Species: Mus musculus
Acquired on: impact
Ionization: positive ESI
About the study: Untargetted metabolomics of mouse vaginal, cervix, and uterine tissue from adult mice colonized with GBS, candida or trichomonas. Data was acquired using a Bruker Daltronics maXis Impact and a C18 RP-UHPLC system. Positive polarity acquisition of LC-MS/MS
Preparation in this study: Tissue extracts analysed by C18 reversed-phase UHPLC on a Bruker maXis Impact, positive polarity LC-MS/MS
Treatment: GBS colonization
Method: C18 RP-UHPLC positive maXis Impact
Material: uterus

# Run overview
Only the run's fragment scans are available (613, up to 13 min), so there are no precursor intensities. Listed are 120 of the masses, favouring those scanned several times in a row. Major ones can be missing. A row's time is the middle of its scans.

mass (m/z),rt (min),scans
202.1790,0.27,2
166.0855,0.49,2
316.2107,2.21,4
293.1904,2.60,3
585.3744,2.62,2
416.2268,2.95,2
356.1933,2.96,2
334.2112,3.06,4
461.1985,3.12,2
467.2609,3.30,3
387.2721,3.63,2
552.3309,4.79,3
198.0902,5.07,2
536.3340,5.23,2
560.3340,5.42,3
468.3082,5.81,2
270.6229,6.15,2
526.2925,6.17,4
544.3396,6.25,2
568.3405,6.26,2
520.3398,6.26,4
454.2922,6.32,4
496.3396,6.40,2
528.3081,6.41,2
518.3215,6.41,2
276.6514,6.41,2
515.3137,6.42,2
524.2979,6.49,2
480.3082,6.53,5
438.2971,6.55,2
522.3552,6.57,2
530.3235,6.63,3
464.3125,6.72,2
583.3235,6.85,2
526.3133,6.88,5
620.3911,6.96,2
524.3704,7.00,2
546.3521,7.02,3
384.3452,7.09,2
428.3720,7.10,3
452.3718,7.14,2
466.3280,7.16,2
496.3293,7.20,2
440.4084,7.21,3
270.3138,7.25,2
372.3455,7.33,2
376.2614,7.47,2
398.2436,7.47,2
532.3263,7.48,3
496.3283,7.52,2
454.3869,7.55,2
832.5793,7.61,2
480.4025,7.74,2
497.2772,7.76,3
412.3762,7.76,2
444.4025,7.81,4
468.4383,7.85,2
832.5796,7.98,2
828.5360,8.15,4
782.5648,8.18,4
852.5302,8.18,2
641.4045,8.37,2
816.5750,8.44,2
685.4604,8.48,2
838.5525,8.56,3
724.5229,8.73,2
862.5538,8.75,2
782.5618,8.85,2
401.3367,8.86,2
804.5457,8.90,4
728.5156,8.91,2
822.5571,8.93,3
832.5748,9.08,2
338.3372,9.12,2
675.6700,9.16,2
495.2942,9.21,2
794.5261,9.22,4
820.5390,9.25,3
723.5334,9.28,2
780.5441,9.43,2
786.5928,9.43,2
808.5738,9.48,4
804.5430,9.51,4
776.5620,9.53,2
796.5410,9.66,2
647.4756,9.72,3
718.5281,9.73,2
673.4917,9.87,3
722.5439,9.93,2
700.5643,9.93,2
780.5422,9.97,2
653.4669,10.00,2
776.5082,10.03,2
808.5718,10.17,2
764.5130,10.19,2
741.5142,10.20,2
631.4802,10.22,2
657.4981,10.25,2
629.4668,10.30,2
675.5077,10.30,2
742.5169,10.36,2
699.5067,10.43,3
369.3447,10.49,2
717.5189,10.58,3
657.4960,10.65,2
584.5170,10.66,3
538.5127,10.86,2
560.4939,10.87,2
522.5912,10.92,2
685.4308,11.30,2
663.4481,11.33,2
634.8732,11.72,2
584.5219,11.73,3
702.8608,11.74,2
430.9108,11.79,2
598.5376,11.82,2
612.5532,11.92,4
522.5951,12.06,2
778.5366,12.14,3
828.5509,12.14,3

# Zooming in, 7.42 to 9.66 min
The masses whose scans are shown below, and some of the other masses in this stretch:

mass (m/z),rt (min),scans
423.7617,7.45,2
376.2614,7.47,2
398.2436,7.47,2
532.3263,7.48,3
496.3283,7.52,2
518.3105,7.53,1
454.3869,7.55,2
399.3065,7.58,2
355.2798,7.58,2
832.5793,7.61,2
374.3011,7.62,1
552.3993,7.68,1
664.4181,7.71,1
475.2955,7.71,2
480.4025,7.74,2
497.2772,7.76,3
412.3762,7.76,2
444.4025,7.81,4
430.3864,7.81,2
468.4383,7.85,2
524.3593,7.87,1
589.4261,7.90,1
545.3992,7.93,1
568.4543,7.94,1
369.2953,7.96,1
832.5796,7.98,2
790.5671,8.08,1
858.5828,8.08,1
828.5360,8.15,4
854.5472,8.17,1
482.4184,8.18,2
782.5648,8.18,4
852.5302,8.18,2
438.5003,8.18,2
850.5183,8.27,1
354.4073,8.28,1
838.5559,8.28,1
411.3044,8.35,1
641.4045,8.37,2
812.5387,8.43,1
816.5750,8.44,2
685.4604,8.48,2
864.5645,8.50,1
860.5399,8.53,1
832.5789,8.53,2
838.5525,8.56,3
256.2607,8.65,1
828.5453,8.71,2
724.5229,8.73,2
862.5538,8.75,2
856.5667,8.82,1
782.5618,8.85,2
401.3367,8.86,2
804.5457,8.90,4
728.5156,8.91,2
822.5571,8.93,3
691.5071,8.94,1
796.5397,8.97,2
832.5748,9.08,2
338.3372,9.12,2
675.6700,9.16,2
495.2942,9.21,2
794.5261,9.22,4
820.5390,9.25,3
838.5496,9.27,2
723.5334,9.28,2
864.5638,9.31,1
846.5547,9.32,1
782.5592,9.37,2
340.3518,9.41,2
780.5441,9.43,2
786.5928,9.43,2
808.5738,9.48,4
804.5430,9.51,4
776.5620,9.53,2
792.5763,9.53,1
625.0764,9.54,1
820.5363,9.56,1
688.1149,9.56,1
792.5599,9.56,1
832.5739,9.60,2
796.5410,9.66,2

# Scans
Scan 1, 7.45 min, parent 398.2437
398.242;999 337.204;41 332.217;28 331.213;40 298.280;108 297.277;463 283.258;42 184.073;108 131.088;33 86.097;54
The ion is C26H33NNaO+. Another ion of the same compound would help confirm this.

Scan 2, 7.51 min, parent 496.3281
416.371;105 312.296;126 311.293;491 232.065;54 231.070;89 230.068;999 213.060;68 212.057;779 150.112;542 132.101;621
Ion C24H50NO7S+, likely [M+H]+ of C24H49NO7S; structure open. Estimated probability 0.93.
Candidates for C24H49NO7S [M+H]+, with the chance of each: CCCCCCCCCCCCCCCCCC(=O)OCCN(CCO)CCOS(=O)(=O)O (in silico) (21%); other (79%)
Assigned peaks: 416.371 C24H50NO4+; 311.293 C20H39O2+; 232.065 C9H14NO4S+; 150.112 C6H16NO3+; 132.101 C6H14NO2+

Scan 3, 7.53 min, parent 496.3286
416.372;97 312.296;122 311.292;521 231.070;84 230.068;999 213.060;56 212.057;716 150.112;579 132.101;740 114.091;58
Ion C24H50NO7S+, likely [M+H]+ of C24H49NO7S; structure open. Estimated probability 0.93.
Candidates for C24H49NO7S [M+H]+, with the chance of each: CCCCCCCCCCCCCCCCCC(=O)OCCN(CCO)CCOS(=O)(=O)O (in silico) (21%); other (79%)
Assigned peaks: 416.372 C24H50NO4+; 311.292 C20H39O2+; 212.057 C6H14NO5S+; 150.112 C6H16NO3+; 132.101 C6H14NO2+; 114.091 C6H12NO+

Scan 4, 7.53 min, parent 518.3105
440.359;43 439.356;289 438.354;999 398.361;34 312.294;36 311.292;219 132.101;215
Appears at about the same time as scan 2, and together they fit one molecule, C24H49NO7S, as [M+H]+ there and [M+Na]+ here. That would make the ion C24H49NNaO7S+.
Candidates for C24H49NO7S [M+Na]+, with the chance of each: CCCCCCCCCCCCCCCCCC(=O)OCCN(CCO)CCOS(=O)(=O)O (in silico) (21%); other (79%)
Assigned peaks: 438.354 C24H49NNaO4+; 132.101 C6H14NO2+

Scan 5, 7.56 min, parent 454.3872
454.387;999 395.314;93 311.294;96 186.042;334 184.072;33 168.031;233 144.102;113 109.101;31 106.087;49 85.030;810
CAR 20:1, C27H51NO4, [M+H]+; acylcarnitine by its class-specific fragments.
Assigned peaks: 454.387 C27H52NO4+ precursor; 395.314 C24H43O4+; 311.294 C20H39O2+; 144.102 C7H14NO2+; 106.087 C4H12NO2+; 85.030 C4H5O2+

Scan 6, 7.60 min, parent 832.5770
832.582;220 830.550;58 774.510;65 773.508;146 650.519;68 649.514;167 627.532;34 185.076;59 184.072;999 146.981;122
Best ion formula, uncertain: C46H84NNaO8P+. Estimated probability 0.61. Likely class: Glycerophospholipids.
Assigned peaks: 832.582 C46H84NNaO8P+ precursor; 773.508 C43H75NaO8P+; 146.981 C2H5NaO4P+

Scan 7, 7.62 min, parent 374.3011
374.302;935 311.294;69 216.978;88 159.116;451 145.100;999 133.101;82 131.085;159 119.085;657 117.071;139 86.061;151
By mass alone: 133.101 C10H13+, 131.085 C10H11+, 86.061 C4H8NO+. Formula: undetermined. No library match.

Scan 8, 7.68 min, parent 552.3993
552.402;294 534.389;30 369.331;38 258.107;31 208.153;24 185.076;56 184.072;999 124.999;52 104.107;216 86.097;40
Level 3: LPC 20:0 | C28H58NO7P | [M+H]+.
Assigned peaks: 552.402 C28H59NO7P+ precursor; 124.999 C2H6O4P+; 104.107 C5H14NO+; 86.097 C5H12N+

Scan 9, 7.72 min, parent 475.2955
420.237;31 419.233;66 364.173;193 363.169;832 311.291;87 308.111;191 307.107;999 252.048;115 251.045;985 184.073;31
Ion C28H44O4P+, likely [M+H]+ of C28H43O4P; structure open. Estimated probability 0.89. Likely class: Organic phosphoric acids and derivatives.
Assigned peaks: 419.233 C24H36O4P+; 363.169 C20H28O4P+; 307.107 C16H20O4P+; 251.045 C12H12O4P+

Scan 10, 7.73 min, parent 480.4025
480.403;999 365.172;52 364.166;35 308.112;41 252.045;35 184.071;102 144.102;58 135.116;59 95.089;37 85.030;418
The ion is C29H54NO4+. Estimated probability 1.00. Likely class: Fatty Acyls.
Assigned peaks: 480.403 C29H54NO4+ precursor; 144.102 C7H14NO2+; 135.116 C10H15+; 85.030 C4H5O2+

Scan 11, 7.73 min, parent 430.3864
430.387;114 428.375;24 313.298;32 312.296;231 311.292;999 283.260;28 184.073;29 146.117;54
Tentatively bis(2-hydroxyethyl)-methyl-(2-octadecanoyloxyethyl)azanium, CCCCCCCCCCCCCCCCCC(=O)OCC[N+](C)(CCO)CCO or a related isomer (C25H52NO4, [M]+). Estimated probability 0.62.
Assigned peaks: 430.387 C25H52NO4+ precursor; 311.292 C20H39O2+; 146.117 C7H16NO2+

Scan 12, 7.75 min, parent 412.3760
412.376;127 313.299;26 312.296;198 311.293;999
Best ion formula, uncertain: C25H50NO3+. Estimated probability 0.74.
Candidates for C25H50NO3 [M]+, with the chance of each: 2-(4-methylmorpholin-4-ium-4-yl)ethyl octadecanoate, CCCCCCCCCCCCCCCCCC(=O)OCC[N+]1(C)CCOCC1 (24%); other (76%)
Assigned peaks: 412.376 C25H50NO3+ precursor; 311.293 C20H39O2+

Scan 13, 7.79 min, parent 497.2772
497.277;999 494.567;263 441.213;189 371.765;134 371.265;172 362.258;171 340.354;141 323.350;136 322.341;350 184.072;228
Appears at about the same time as scan 9, and the two masses fit one molecule, C28H43O4P, as [M+H]+ there and [M+Na]+ here. Without that clue: Precursor loses C4H8 to 441.213. Formula: undetermined. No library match.

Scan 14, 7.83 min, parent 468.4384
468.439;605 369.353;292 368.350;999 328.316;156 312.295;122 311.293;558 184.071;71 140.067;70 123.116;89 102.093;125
Tentatively CCCCCCCCCCCCCCCCCC(=O)OCCN1C(C)(C)CC(O)CC1(C)C or a related isomer (C29H57NO3, [M+H]+). Estimated probability 0.62. Likely class: Fatty Acyls.
Assigned peaks: 468.439 C29H58NO3+ precursor; 368.350 C23H46NO2+; 311.293 C20H39O2+; 123.116 C9H15+; 102.093 C5H12NO+

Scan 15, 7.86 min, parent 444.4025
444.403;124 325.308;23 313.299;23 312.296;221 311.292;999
Best ion formula, uncertain: C26H54NO4+. Estimated probability 0.68.
Candidates for C26H54NO4 [M]+, with the chance of each: CCCCCCCCCCCCCCCCCC(=O)OCC[N+](C)(C)CCOCCO (in silico) (11%); other (89%)
Assigned peaks: 444.403 C26H54NO4+ precursor; 311.292 C20H39O2+

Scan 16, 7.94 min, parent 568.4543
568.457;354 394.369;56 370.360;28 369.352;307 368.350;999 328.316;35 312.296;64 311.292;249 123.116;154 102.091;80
Ion C33H62NO6+, likely [M+H]+ of C33H61NO6; structure open. Estimated probability 0.85.
Candidates for C33H61NO6 [M+H]+, with the chance of each: CCCCCCCCCCCCCCCCCC(=O)OCCN1C(C)(C)CC(OC(=O)CCC(=O)O)CC1(C)C (in silico) (21%); other (79%)
Assigned peaks: 568.457 C33H62NO6+ precursor; 394.369 C25H48NO2+; 368.350 C23H46NO2+; 311.292 C20H39O2+; 123.116 C9H15+; 102.091 C5H12NO+

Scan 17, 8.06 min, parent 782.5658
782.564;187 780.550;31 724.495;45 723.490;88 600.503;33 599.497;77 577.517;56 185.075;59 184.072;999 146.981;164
The ion is C42H82NNaO8P+. Estimated probability 0.97. Likely class: Glycerophospholipids.
Assigned peaks: 782.564 C42H82NNaO8P+ precursor; 723.490 C39H73NaO8P+; 146.981 C2H5NaO4P+

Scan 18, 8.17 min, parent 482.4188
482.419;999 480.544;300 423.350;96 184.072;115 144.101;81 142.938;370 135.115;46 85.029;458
CAR 22:1, C29H55NO4, [M+H]+; acylcarnitine by its class-specific fragments. Double-bond position and branching are not determined.
Assigned peaks: 482.419 C29H56NO4+ precursor; 423.350 C26H47O4+; 144.101 C7H14NO2+; 85.029 C4H5O2+

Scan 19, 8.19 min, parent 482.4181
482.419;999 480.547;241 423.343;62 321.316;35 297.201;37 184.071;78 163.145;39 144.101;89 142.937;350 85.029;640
Fragments are those of a acylcarnitine. Mass fits CAR 22:1, C29H55NO4, as [M+H]+.
Assigned peaks: 482.419 C29H56NO4+ precursor; 321.316 C22H41O+; 144.101 C7H14NO2+; 85.029 C4H5O2+

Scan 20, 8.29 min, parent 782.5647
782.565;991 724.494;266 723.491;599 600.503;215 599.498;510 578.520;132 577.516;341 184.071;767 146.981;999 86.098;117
Ion C42H82NNaO8P+, likely [M+Na]+ of C42H82NO8P; structure open. Estimated probability 0.96. Likely class: Glycerophospholipids.
Assigned peaks: 782.565 C42H82NNaO8P+ precursor; 723.491 C39H73NaO8P+; 146.981 C2H5NaO4P+; 86.098 C5H12N+

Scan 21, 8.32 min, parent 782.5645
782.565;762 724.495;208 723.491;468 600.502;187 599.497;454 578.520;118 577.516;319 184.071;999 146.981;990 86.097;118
The ion is C42H82NNaO8P+. Estimated probability 1.00. Likely class: Glycerophospholipids.
Assigned peaks: 782.565 C42H82NNaO8P+ precursor; 723.491 C39H73NaO8P+; 146.981 C2H5NaO4P+; 86.097 C5H12N+

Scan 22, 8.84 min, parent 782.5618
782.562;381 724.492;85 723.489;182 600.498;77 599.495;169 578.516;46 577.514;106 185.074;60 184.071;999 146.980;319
[M+Na]+ of C42H82NO8P. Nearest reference: PC 34:1; the fit is partial. (phosphatidylcholine)

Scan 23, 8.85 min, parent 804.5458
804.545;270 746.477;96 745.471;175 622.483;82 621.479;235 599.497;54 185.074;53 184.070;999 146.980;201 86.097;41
Elutes with scan 22, and together they fit one molecule, C42H82NO8P, as [M+Na]+ there and [M+2Na-H]+ here. From this scan alone: The ion is C44H80NNaO8P+. Estimated probability 0.98. Likely class: Glycerophospholipids.
Assigned peaks: 804.545 C44H80NNaO8P+ precursor; 746.477 C40H70NNaO8P+; 86.097 C5H12N+

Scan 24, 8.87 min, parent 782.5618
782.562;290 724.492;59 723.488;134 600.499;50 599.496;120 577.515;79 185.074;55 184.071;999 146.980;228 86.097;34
Level 3: C42H82NO8P | [M+Na]+ | PC 34:1 or isomer. Compound class: phosphatidylcholine.
Assigned peaks: 782.562 C42H82NNaO8P+ precursor; 86.097 C5H12N+

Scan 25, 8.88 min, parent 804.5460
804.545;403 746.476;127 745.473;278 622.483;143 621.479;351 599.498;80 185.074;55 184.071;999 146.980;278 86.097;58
Comes out with scan 22, and together they fit one molecule, C42H82NO8P, as [M+Na]+ there and [M+2Na-H]+ here. Without that clue: The ion is C44H80NNaO8P+. Estimated probability 0.98. Likely class: Glycerophospholipids.
Assigned peaks: 804.545 C44H80NNaO8P+ precursor; 745.473 C41H71NaO8P+; 86.097 C5H12N+

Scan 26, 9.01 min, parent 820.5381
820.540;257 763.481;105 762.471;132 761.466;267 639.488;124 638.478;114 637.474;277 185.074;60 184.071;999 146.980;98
Best ion formula, uncertain: C44H80NNaO9P+. Estimated probability 0.84. Likely class: Glycerophospholipids. A better scan would help confirm this.
Assigned peaks: 820.540 C44H80NNaO9P+ precursor; 761.466 C41H71NaO9P+

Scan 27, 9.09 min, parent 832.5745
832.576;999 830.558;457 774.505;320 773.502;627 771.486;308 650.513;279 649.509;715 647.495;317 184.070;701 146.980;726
Best ion formula, uncertain: C46H84NNaO8P+. Estimated probability 0.61. Likely class: Glycerophospholipids.
Assigned peaks: 832.576 C46H84NNaO8P+ precursor; 774.505 C42H74NNaO8P+

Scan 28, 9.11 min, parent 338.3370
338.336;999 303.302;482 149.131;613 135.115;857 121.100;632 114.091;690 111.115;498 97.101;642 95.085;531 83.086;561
By mass alone: 97.101 C7H13+, 95.085 C7H11+, 83.086 C6H11+. Formula: undetermined. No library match.

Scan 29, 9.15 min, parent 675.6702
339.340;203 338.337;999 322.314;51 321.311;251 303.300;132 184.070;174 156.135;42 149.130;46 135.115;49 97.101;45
Best ion formula, uncertain: C44H87N2O2+. Another ion of the same compound would help confirm this. Much of the strong signal is not assigned to this ion.

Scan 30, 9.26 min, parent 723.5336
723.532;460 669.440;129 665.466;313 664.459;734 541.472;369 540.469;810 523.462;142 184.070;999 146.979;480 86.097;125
The ion is C39H77N2NaO6P+. Estimated probability 0.99. Likely class: Sphingolipids.
Assigned peaks: 665.466 C35H67N2NaO6P+; 86.097 C5H12N+

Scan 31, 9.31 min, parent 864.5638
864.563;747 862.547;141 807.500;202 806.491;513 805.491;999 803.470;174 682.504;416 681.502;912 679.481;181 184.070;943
Precursor loses C3H9N to 805.491. Formula: undetermined. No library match.

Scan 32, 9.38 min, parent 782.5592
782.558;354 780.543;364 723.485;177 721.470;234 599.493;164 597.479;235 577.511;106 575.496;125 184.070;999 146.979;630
Best ion formula, uncertain: C42H82NNaO8P+. Estimated probability 0.86. Likely class: Glycerophospholipids.

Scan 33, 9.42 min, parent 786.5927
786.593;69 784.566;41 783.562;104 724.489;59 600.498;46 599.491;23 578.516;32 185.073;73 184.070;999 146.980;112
Best ion formula, uncertain: C44H85NO8P+. A better scan would help confirm this.

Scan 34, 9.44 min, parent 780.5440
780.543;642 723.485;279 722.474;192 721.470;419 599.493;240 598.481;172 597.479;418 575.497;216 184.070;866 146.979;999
Precursor loses C3H9N to 721.470. Formula: undetermined. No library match.

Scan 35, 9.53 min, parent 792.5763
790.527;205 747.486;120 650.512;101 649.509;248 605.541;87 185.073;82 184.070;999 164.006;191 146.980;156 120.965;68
Best ion formula, uncertain: C42H83NO10P+. A better scan would help confirm this.

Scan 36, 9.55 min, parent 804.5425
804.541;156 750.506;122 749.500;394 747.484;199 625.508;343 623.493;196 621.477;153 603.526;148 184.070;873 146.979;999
Best ion formula, uncertain: C44H80NNaO8P+. Estimated probability 0.51. Likely class: Glycerophospholipids.

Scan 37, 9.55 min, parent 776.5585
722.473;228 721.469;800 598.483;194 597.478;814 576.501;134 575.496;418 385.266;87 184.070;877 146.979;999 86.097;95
Best ion formula, uncertain: C45H79NO7P+.

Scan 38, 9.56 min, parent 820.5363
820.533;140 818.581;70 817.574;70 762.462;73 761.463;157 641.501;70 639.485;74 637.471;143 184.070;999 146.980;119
Precursor loses C3H9N to 761.463. Formula: undetermined. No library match.

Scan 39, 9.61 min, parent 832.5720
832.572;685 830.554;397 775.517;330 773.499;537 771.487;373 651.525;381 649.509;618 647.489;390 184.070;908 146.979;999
Precursor loses C3H9N to 773.499. Formula: undetermined. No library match.

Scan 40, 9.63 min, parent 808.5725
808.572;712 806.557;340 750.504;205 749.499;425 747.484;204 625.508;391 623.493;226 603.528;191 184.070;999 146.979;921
Best ion formula, uncertain: C46H81NO8P+. The selected precursor is its M+2 isotope peak.

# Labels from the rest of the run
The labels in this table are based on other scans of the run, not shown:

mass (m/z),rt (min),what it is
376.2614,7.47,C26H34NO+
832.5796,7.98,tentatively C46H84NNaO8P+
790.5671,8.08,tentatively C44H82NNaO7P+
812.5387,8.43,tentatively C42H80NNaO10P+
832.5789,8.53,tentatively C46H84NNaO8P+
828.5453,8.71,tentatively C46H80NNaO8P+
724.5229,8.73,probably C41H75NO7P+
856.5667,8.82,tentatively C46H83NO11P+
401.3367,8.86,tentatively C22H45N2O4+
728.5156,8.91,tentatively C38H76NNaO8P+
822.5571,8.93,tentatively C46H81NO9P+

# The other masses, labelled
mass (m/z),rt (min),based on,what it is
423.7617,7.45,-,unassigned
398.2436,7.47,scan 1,probably C26H33NNaO+
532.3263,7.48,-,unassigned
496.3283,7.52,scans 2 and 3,probably C24H49NO7S [M+H]+
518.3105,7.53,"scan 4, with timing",probably [M+Na]+ of the molecule that gives 496.3283 (C24H49NO7S)
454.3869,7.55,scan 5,"CAR 20:1, C27H51NO4 [M+H]+"
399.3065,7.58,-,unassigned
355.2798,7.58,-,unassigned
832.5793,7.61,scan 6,tentatively C46H84NNaO8P+
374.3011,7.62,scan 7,unassigned
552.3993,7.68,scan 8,"LPC 20:0, C28H58NO7P [M+H]+"
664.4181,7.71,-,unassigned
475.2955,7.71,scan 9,probably C28H43O4P [M+H]+
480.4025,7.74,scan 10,C29H54NO4+
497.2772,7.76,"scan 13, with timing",probably [M+Na]+ of the molecule that gives 475.2955 (C28H43O4P)
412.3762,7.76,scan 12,tentatively C25H50NO3+
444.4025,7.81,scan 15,tentatively C26H54NO4+
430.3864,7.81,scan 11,"tentatively bis(2-hydroxyethyl)-methyl-(2-octadecanoyloxyethyl)azanium or an isomer, C25H52NO4 [M]+, usually a lab contaminant"
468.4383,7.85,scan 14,"tentatively CCCCCCCCCCCCCCCCCC(=O)OCCN1C(C)(C)CC(O)CC1(C)C or an isomer, C29H57NO3 [M+H]+, usually a lab contaminant"
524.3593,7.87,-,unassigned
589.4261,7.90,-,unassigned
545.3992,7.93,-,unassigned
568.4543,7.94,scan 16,probably C33H61NO6 [M+H]+
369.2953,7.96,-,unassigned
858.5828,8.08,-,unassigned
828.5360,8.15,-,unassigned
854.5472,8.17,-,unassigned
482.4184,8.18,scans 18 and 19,"CAR 22:1, C29H55NO4 [M+H]+"
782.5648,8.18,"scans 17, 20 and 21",probably C42H82NO8P [M+Na]+
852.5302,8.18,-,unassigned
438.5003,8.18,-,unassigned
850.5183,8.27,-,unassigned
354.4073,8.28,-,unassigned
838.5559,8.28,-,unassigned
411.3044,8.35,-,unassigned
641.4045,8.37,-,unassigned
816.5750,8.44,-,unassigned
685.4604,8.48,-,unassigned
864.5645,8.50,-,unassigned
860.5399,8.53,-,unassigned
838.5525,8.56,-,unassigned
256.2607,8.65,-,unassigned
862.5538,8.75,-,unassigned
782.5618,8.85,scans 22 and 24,"tentatively PC 34:1 or an isomer, C42H82NO8P [M+Na]+"
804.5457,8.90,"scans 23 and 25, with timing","C44H80NNaO8P+, though it may just be [M+2Na-H]+ of the molecule that gives 782.5618 (tentatively PC 34:1 or an isomer)"
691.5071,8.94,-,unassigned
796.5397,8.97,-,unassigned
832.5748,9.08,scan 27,tentatively C46H84NNaO8P+
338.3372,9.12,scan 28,unassigned
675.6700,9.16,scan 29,tentatively C44H87N2O2+ (the spectrum may be mixed)
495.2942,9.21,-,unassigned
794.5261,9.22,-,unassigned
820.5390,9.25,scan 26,tentatively C44H80NNaO9P+
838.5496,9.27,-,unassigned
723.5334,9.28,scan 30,C39H77N2NaO6P+
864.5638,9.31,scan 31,unassigned
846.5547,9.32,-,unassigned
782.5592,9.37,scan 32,tentatively C42H82NNaO8P+
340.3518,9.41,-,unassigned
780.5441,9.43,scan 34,unassigned
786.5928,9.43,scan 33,tentatively C44H85NO8P+
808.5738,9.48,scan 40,perhaps an isotope peak of C46H81NO8P+
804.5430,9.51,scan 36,tentatively C44H80NNaO8P+
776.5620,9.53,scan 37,tentatively C45H79NO7P+
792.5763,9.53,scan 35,tentatively C42H83NO10P+
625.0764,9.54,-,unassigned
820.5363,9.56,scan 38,unassigned
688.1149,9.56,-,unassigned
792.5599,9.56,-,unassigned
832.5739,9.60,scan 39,unassigned
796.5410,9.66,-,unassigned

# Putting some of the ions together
- At 7.52 min, 2 masses probably come from one molecule, C24H49NO7S: 496.3283 [M+H]+ and 518.3105 [M+Na]+.
- At 7.71 min, 2 masses probably come from one molecule, C28H43O4P: 475.2955 [M+H]+ and 497.2772 [M+Na]+.